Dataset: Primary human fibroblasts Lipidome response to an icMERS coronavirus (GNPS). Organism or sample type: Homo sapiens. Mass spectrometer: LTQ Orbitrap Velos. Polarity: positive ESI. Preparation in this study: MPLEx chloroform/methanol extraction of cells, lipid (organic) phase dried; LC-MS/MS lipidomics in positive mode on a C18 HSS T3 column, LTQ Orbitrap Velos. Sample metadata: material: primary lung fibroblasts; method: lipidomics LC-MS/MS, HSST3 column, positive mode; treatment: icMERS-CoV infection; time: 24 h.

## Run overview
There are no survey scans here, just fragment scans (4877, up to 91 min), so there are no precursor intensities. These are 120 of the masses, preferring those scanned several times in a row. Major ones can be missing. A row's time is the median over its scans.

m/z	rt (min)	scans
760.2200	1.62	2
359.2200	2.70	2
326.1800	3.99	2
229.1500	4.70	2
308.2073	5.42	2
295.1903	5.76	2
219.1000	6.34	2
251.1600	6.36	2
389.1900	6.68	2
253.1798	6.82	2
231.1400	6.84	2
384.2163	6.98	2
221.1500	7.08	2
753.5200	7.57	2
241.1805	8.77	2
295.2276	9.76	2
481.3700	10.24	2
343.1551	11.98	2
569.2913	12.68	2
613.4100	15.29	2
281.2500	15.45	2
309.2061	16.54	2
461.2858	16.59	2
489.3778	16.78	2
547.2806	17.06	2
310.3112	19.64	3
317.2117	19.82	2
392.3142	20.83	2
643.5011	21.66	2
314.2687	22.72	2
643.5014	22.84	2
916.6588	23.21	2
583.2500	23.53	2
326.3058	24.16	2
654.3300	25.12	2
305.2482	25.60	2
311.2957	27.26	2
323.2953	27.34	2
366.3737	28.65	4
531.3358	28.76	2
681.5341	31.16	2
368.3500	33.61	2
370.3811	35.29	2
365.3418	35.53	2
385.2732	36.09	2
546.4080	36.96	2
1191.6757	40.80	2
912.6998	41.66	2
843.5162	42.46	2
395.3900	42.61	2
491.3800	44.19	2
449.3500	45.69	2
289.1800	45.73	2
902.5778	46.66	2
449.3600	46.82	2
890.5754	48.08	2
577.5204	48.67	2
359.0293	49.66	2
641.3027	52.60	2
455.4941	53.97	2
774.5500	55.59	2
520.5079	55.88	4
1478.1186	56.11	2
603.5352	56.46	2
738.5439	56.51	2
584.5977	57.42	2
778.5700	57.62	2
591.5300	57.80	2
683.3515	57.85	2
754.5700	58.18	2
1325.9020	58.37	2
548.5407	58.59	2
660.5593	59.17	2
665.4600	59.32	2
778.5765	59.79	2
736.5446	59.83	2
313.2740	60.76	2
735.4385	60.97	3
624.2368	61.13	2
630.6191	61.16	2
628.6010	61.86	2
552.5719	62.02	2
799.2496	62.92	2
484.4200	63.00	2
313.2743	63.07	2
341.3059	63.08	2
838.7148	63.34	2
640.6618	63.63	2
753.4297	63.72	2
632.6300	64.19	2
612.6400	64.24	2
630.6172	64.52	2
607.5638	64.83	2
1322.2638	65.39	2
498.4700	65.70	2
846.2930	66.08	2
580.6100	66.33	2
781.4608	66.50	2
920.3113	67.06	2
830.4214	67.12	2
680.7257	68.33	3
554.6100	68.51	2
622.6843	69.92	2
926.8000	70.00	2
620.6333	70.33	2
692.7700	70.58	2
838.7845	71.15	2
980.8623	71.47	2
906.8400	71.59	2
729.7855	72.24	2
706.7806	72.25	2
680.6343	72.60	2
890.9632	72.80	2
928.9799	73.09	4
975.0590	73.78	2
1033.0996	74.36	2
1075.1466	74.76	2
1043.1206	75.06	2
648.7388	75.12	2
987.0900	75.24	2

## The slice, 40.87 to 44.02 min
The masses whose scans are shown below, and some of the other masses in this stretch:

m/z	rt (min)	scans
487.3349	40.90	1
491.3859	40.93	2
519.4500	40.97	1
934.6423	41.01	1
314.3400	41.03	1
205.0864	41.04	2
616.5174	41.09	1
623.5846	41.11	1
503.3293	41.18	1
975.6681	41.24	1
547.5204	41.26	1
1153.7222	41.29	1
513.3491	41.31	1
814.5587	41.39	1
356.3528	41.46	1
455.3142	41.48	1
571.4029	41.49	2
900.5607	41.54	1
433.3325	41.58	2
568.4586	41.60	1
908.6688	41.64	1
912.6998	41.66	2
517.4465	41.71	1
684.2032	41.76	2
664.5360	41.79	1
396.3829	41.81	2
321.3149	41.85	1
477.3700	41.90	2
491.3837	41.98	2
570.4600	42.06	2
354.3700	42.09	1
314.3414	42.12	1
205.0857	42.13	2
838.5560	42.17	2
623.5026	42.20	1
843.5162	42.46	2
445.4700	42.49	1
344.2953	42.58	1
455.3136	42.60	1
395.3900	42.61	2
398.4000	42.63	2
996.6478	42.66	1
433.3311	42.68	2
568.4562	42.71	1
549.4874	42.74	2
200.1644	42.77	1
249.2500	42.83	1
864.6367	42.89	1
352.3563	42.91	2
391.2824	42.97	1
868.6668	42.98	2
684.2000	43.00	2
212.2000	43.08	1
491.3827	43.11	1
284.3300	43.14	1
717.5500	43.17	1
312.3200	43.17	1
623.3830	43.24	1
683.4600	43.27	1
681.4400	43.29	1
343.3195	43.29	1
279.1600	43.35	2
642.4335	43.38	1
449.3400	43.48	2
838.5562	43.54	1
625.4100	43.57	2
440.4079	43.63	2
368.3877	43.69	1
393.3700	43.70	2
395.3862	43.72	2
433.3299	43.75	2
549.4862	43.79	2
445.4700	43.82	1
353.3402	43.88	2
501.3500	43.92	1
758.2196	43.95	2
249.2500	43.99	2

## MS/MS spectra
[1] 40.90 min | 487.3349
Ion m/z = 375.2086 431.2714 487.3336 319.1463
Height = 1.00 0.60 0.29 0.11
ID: Peaks explained: 431.2714 C26H40O3P+, 375.2086 C22H32O3P+, 319.1463 C18H24O3P+. C30H48O3P+; most likely C30H47O3P as [M+H]+. No structure assigned. Estimated probability 0.97. Likely class: Benzene and substituted derivatives.

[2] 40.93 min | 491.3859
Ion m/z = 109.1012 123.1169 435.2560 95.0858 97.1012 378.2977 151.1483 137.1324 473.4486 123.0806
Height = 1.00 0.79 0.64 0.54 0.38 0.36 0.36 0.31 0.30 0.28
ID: Fragments with one fitting formula: 151.1483 C11H19+, 123.1169 C9H15+, 109.1012 C8H13+, 97.1012 C7H13+, 95.0858 C7H11+.

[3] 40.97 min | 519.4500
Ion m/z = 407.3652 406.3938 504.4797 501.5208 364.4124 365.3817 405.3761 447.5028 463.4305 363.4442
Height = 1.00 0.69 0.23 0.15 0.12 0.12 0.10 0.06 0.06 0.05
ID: Tentative formulas, best first: C32H59N2O3+, score 0.10.

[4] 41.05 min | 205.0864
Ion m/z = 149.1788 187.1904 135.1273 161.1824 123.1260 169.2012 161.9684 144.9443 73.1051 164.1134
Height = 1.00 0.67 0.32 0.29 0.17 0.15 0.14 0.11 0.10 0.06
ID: The ion is C12H13O3+. This scan alone may not settle the call. Much of the strong signal is not assigned to this ion.

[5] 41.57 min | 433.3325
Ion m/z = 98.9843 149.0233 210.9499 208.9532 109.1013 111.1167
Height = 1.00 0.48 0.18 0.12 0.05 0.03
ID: Fragment formulas: 149.0233 C8H5O3+, 109.1013 C8H13+. Best ion formula, uncertain: C27H45O4+. Much of the strong signal is not assigned to this ion.

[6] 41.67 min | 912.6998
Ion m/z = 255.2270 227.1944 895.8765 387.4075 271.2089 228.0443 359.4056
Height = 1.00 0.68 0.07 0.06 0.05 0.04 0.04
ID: The ion is C48H98NO14+. This scan alone may not settle the call. Much of the strong signal is not assigned to this ion.

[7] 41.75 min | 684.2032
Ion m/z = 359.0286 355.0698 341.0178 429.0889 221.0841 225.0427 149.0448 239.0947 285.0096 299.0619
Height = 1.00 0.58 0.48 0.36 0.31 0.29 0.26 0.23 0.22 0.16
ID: Reads as siloxane background ion. Estimated probability 0.95.

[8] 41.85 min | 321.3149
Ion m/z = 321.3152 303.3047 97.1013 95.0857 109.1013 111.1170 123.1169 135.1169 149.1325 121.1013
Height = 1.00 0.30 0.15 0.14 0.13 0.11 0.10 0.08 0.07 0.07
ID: Peaks explained: 303.3047 C22H39+, 97.1013 C7H13+, 95.0857 C7H11+. The ion is C22H41O+. Estimated probability 1.00. Likely class: Fatty Acyls.

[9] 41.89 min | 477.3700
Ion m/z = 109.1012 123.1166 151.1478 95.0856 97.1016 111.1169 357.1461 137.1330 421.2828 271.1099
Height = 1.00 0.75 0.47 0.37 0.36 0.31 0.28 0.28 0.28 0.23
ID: Tentative formulas, best first: C28H49N2O4+, score 0.53. Under C28H49N2O4+: fragment formulas: 151.1478 C11H19+, 123.1166 C9H15+, 111.1169 C8H15+, 109.1012 C8H13+, 97.1016 C7H13+, 95.0856 C7H11+.

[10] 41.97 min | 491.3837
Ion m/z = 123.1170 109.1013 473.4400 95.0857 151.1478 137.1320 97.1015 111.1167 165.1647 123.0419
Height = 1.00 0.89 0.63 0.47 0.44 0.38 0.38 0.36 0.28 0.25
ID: Fragments with one fitting formula: 123.1170 C9H15+, 111.1167 C8H15+, 109.1013 C8H13+, 97.1015 C7H13+, 95.0857 C7H11+.

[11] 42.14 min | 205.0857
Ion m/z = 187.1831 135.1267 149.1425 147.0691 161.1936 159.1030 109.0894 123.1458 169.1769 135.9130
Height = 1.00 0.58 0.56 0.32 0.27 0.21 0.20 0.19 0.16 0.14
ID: The ion is C12H13O3+. This scan alone may not settle the call. Much of the strong signal is not assigned to this ion.

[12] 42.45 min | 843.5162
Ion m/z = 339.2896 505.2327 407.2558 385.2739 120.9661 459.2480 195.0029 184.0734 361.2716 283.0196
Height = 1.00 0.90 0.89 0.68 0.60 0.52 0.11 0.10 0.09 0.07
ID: C46H77NaO10P+; most likely C46H77O10P as [M+Na]+. No structure assigned. Estimated probability 0.87. Likely class: Glycerophospholipids.

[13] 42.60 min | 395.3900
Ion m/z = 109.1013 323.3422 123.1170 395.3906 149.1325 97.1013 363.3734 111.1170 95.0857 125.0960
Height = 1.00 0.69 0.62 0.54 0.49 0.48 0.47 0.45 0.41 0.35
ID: Assigned ions: 149.1325 C11H17+, 123.1170 C9H15+, 109.1013 C8H13+. C26H51O2+; most likely C26H50O2 as [M+H]+. No structure assigned. Estimated probability 0.75.

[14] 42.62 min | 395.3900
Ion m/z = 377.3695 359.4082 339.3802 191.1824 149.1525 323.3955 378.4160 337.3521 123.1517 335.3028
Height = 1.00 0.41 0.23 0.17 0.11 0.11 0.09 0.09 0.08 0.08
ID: The ion is C26H51O2+. This scan alone may not settle the call. Much of the strong signal is not assigned to this ion.

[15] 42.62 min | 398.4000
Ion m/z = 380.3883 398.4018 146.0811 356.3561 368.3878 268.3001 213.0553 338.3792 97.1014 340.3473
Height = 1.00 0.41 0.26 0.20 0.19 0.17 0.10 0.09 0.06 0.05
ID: Fragment formulas: 380.3883 C25H50NO+, 368.3878 C24H50NO+, 268.3001 C18H38N+. C25H52NO2+; most likely C25H51NO2 as [M+H]+. No structure assigned. Estimated probability 0.90.

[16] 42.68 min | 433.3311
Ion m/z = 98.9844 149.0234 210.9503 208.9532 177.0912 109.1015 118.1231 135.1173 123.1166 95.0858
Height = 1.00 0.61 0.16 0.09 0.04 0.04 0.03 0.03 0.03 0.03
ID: Fragment formulas: 177.0912 C11H13O2+, 149.0234 C8H5O3+. Best ion formula, uncertain: C27H45O4+. Much of the strong signal is not assigned to this ion.

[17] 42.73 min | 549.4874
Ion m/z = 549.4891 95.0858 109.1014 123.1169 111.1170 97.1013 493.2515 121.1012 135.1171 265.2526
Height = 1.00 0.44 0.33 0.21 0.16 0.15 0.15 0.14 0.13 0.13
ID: Assigned ions: 123.1169 C9H15+, 121.1012 C9H13+, 111.1170 C8H15+, 109.1014 C8H13+, 97.1013 C7H13+, 95.0858 C7H11+. C35H65O4+; most likely C35H66O5 as [M+H-H2O]+. No structure assigned. Estimated probability 0.89. Likely class: Glycerolipids.

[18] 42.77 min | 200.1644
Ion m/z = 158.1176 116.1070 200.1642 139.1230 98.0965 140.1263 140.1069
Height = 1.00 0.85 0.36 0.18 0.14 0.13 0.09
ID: C11H22NO2+; most likely C11H21NO2 as [M+H]+. No structure assigned. Estimated probability 0.74.

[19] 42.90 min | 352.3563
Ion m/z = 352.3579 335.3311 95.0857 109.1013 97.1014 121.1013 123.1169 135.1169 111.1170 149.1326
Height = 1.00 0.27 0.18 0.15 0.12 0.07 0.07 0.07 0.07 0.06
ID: Peaks explained: 335.3311 C23H43O+, 109.1013 C8H13+, 95.0857 C7H11+. A weak lead: FA 23:1 amide, C23H45NO, [M+H]+. Estimated probability 0.53.

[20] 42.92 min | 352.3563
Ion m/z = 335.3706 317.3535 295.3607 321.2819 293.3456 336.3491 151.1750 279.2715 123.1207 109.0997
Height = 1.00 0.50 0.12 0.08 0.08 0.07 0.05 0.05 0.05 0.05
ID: The ion is C23H46NO+. This scan alone may not settle the call. Much of the strong signal is not assigned to this ion.

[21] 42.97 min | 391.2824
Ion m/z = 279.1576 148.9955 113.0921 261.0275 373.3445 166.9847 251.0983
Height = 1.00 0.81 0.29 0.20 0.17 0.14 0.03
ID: Best ion formula, uncertain: C24H39O4+. This scan alone may not settle the call. Much of the strong signal is not assigned to this ion.

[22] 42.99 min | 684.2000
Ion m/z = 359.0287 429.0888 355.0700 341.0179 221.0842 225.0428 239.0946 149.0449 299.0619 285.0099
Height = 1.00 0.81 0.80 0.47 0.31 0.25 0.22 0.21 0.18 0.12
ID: Reads as siloxane background ion. Estimated probability 0.95.

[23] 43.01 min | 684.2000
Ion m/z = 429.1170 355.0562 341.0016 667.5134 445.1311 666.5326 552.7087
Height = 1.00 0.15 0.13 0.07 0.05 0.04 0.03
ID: Reads as siloxane background ion. This scan alone may not settle the call. Estimated probability 0.93.

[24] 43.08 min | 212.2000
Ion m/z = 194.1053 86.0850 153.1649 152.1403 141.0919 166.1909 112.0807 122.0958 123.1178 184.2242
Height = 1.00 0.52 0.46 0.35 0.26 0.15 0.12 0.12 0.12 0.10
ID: Best ion formula, uncertain: C13H26NO+. This scan alone may not settle the call. Much of the strong signal is not assigned to this ion.

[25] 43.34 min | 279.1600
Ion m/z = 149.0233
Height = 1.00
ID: Tentatively Dibutyl phthalate, CCCCOC(=O)c1ccccc1C(=O)OCCCC or a related isomer (C16H22O4, [M+H]+). Estimated probability 0.52. Likely class: Benzene and substituted derivatives.

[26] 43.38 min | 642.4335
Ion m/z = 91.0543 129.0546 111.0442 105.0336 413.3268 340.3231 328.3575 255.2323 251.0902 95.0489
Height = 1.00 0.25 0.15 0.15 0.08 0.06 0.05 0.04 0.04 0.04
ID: Assigned product ions: 129.0546 C6H9O3+, 111.0442 C6H7O2+, 91.0543 C7H7+. C38H60NO7+; most likely C38H56O7 as [M+NH4]+. No structure assigned. Estimated probability 0.94.
Candidates for C38H56O7 [M+NH4]+, with the chance of each: 0.07 CCCCCCCCCCCCCCCCCC(=O)OCC(O)C1OC(c2ccccc2)OC2COC(c3ccccc3)OC21 | 0.04 CC(C)CCCCCCCCCCCCCCC(=O)OCC(O)C1OC(c2ccccc2)OC2COC(c3ccccc3)OC21 | 0.89 other

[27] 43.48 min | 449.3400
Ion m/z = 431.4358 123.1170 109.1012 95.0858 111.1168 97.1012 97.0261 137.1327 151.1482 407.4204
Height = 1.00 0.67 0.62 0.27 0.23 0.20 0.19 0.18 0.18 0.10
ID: Fragments with one fitting formula: 123.1170 C9H15+, 111.1168 C8H15+, 109.1012 C8H13+, 97.1012 C7H13+, 95.0858 C7H11+.

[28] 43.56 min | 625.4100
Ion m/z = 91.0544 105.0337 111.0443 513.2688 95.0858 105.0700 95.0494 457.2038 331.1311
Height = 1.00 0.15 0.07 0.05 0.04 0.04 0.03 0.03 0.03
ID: Tentative formulas, best first: C38H57O7+, score 0.14. Fragments with one fitting formula: 91.0544 C7H7+. Commonly read as 91.0544 (benzyl or tropylium), though other structures fit.

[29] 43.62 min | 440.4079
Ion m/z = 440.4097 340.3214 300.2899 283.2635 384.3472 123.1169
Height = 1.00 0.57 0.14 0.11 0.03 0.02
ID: Best ion formula, uncertain: C27H54NO3+. This scan alone may not settle the call. Estimated probability 0.71.

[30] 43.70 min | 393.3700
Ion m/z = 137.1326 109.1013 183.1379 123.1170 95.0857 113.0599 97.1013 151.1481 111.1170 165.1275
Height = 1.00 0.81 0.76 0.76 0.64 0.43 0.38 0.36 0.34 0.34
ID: Assigned product ions: 183.1379 C11H19O2+, 137.1326 C10H17+, 123.1170 C9H15+, 109.1013 C8H13+. Best ion formula, uncertain: C26H49O2+. Estimated probability 0.82.

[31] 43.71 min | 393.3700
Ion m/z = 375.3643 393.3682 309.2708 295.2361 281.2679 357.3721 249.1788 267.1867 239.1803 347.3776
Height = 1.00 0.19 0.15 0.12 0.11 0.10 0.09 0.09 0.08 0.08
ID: Best ion formula, uncertain: C26H49O2+. This scan alone may not settle the call. Estimated probability 0.81.

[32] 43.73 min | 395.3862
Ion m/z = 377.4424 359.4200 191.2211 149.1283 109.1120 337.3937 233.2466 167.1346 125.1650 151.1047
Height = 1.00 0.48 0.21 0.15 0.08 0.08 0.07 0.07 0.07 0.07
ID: The ion is C26H51O2+. This scan alone may not settle the call. Much of the strong signal is not assigned to this ion.

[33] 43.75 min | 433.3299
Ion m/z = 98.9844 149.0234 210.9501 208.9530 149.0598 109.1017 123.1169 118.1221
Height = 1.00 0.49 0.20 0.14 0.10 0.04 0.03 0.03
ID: Peaks explained: 149.0598 C9H9O2+, 149.0234 C8H5O3+. Best ion formula, uncertain: C27H45O4+. Much of the strong signal is not assigned to this ion.

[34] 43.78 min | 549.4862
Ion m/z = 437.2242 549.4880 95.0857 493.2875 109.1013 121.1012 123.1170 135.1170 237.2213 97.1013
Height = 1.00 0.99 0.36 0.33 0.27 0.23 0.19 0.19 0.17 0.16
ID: Best ion formula, uncertain: C35H65O4+. This scan alone may not settle the call. Estimated probability 0.77.

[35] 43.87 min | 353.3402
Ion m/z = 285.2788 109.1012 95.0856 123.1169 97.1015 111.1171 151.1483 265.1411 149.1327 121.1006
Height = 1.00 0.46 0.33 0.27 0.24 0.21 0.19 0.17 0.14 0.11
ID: Peaks explained: 285.2788 C18H37O2+, 109.1012 C8H13+, 95.0856 C7H11+. C23H45O2+; most likely C23H44O2 as [M+H]+. No structure assigned. Estimated probability 0.87.

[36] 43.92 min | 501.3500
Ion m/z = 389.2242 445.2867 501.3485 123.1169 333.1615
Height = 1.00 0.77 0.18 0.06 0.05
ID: Peaks explained: 445.2867 C27H42O3P+, 389.2242 C23H34O3P+, 333.1615 C19H26O3P+, 123.1169 C9H15+. C31H50O3P+; most likely C31H49O3P as [M+H]+. No structure assigned. Estimated probability 0.97. Likely class: Benzene and substituted derivatives.

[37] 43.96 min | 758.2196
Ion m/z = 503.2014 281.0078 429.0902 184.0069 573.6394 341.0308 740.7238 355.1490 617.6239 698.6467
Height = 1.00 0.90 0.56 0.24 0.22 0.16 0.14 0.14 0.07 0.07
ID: Reads as siloxane background ion. This scan alone may not settle the call. Estimated probability 0.93.

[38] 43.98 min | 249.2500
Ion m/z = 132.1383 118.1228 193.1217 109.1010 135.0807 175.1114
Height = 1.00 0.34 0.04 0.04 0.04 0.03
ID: Unknown.

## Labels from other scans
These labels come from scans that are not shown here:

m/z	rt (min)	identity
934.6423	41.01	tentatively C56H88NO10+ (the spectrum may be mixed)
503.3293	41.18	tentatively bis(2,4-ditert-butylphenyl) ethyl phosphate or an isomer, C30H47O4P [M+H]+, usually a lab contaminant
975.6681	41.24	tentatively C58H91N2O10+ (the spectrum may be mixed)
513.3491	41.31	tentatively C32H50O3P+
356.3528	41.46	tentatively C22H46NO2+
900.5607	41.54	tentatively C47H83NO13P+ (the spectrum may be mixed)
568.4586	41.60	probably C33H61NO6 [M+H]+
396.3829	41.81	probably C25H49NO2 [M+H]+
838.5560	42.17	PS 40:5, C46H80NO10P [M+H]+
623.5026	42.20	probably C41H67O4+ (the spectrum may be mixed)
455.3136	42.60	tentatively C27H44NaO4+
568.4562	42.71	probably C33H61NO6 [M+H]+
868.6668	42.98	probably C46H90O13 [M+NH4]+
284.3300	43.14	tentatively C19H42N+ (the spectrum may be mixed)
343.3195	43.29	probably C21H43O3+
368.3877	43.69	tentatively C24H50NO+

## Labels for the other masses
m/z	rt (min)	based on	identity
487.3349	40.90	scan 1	probably C30H47O3P [M+H]+
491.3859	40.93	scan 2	no label
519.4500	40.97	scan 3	no label
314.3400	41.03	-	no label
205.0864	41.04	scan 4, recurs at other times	probably C12H13O3+ (the spectrum may be mixed) (perhaps background, or a peak's tail)
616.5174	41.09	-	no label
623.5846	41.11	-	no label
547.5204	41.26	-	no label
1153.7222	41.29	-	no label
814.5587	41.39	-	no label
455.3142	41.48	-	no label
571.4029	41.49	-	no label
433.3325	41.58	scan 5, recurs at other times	tentatively C27H45O4+ (the spectrum may be mixed) (perhaps background, or a peak's tail)
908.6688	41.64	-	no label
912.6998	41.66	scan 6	probably C48H98NO14+ (the spectrum may be mixed)
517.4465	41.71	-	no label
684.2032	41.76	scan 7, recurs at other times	probably a siloxane background ion (perhaps background, or a peak's tail)
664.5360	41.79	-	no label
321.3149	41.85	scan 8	C22H41O+
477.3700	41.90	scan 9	no label
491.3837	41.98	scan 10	no label
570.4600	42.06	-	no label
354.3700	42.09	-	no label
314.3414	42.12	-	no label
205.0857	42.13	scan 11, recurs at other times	probably C12H13O3+ (the spectrum may be mixed) (perhaps background, or a peak's tail)
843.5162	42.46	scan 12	probably C46H77O10P [M+Na]+
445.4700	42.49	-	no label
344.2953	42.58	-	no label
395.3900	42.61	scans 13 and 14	probably C26H50O2 [M+H]+
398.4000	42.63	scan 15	probably C25H51NO2 [M+H]+
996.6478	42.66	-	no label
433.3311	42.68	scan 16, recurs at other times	tentatively C27H45O4+ (the spectrum may be mixed) (perhaps background, or a peak's tail)
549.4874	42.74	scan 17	probably C35H66O5 [M+H-H2O]+
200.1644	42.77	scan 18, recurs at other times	probably C11H21NO2 [M+H]+ (perhaps background, or a peak's tail)
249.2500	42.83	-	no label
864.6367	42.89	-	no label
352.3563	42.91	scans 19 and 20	tentatively FA 23:1 amide, C23H45NO [M+H]+, usually a lab contaminant
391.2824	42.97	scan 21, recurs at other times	tentatively C24H39O4+ (the spectrum may be mixed) (perhaps background, or a peak's tail)
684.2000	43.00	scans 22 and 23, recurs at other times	probably a siloxane background ion (perhaps background, or a peak's tail)
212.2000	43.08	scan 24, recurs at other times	tentatively C13H26NO+ (the spectrum may be mixed) (perhaps background, or a peak's tail)
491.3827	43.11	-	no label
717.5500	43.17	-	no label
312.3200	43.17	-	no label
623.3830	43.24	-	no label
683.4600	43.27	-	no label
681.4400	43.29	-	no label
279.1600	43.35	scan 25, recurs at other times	tentatively Dibutyl phthalate or an isomer, C16H22O4 [M+H]+, usually a lab contaminant (perhaps background, or a peak's tail)
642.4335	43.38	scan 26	probably C38H56O7 [M+NH4]+
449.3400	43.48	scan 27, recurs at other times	no label (perhaps background, or a peak's tail)
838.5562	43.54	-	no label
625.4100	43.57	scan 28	no label
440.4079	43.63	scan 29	tentatively C27H54NO3+
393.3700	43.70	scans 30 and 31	tentatively C26H49O2+
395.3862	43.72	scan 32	probably C26H51O2+ (the spectrum may be mixed)
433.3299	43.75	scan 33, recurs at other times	tentatively C27H45O4+ (the spectrum may be mixed) (perhaps background, or a peak's tail)
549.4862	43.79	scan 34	tentatively C35H65O4+
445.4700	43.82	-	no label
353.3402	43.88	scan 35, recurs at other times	probably C23H44O2 [M+H]+ (perhaps background, or a peak's tail)
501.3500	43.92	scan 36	probably C31H49O3P [M+H]+
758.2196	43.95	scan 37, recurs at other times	probably a siloxane background ion (perhaps background, or a peak's tail)
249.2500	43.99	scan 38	no label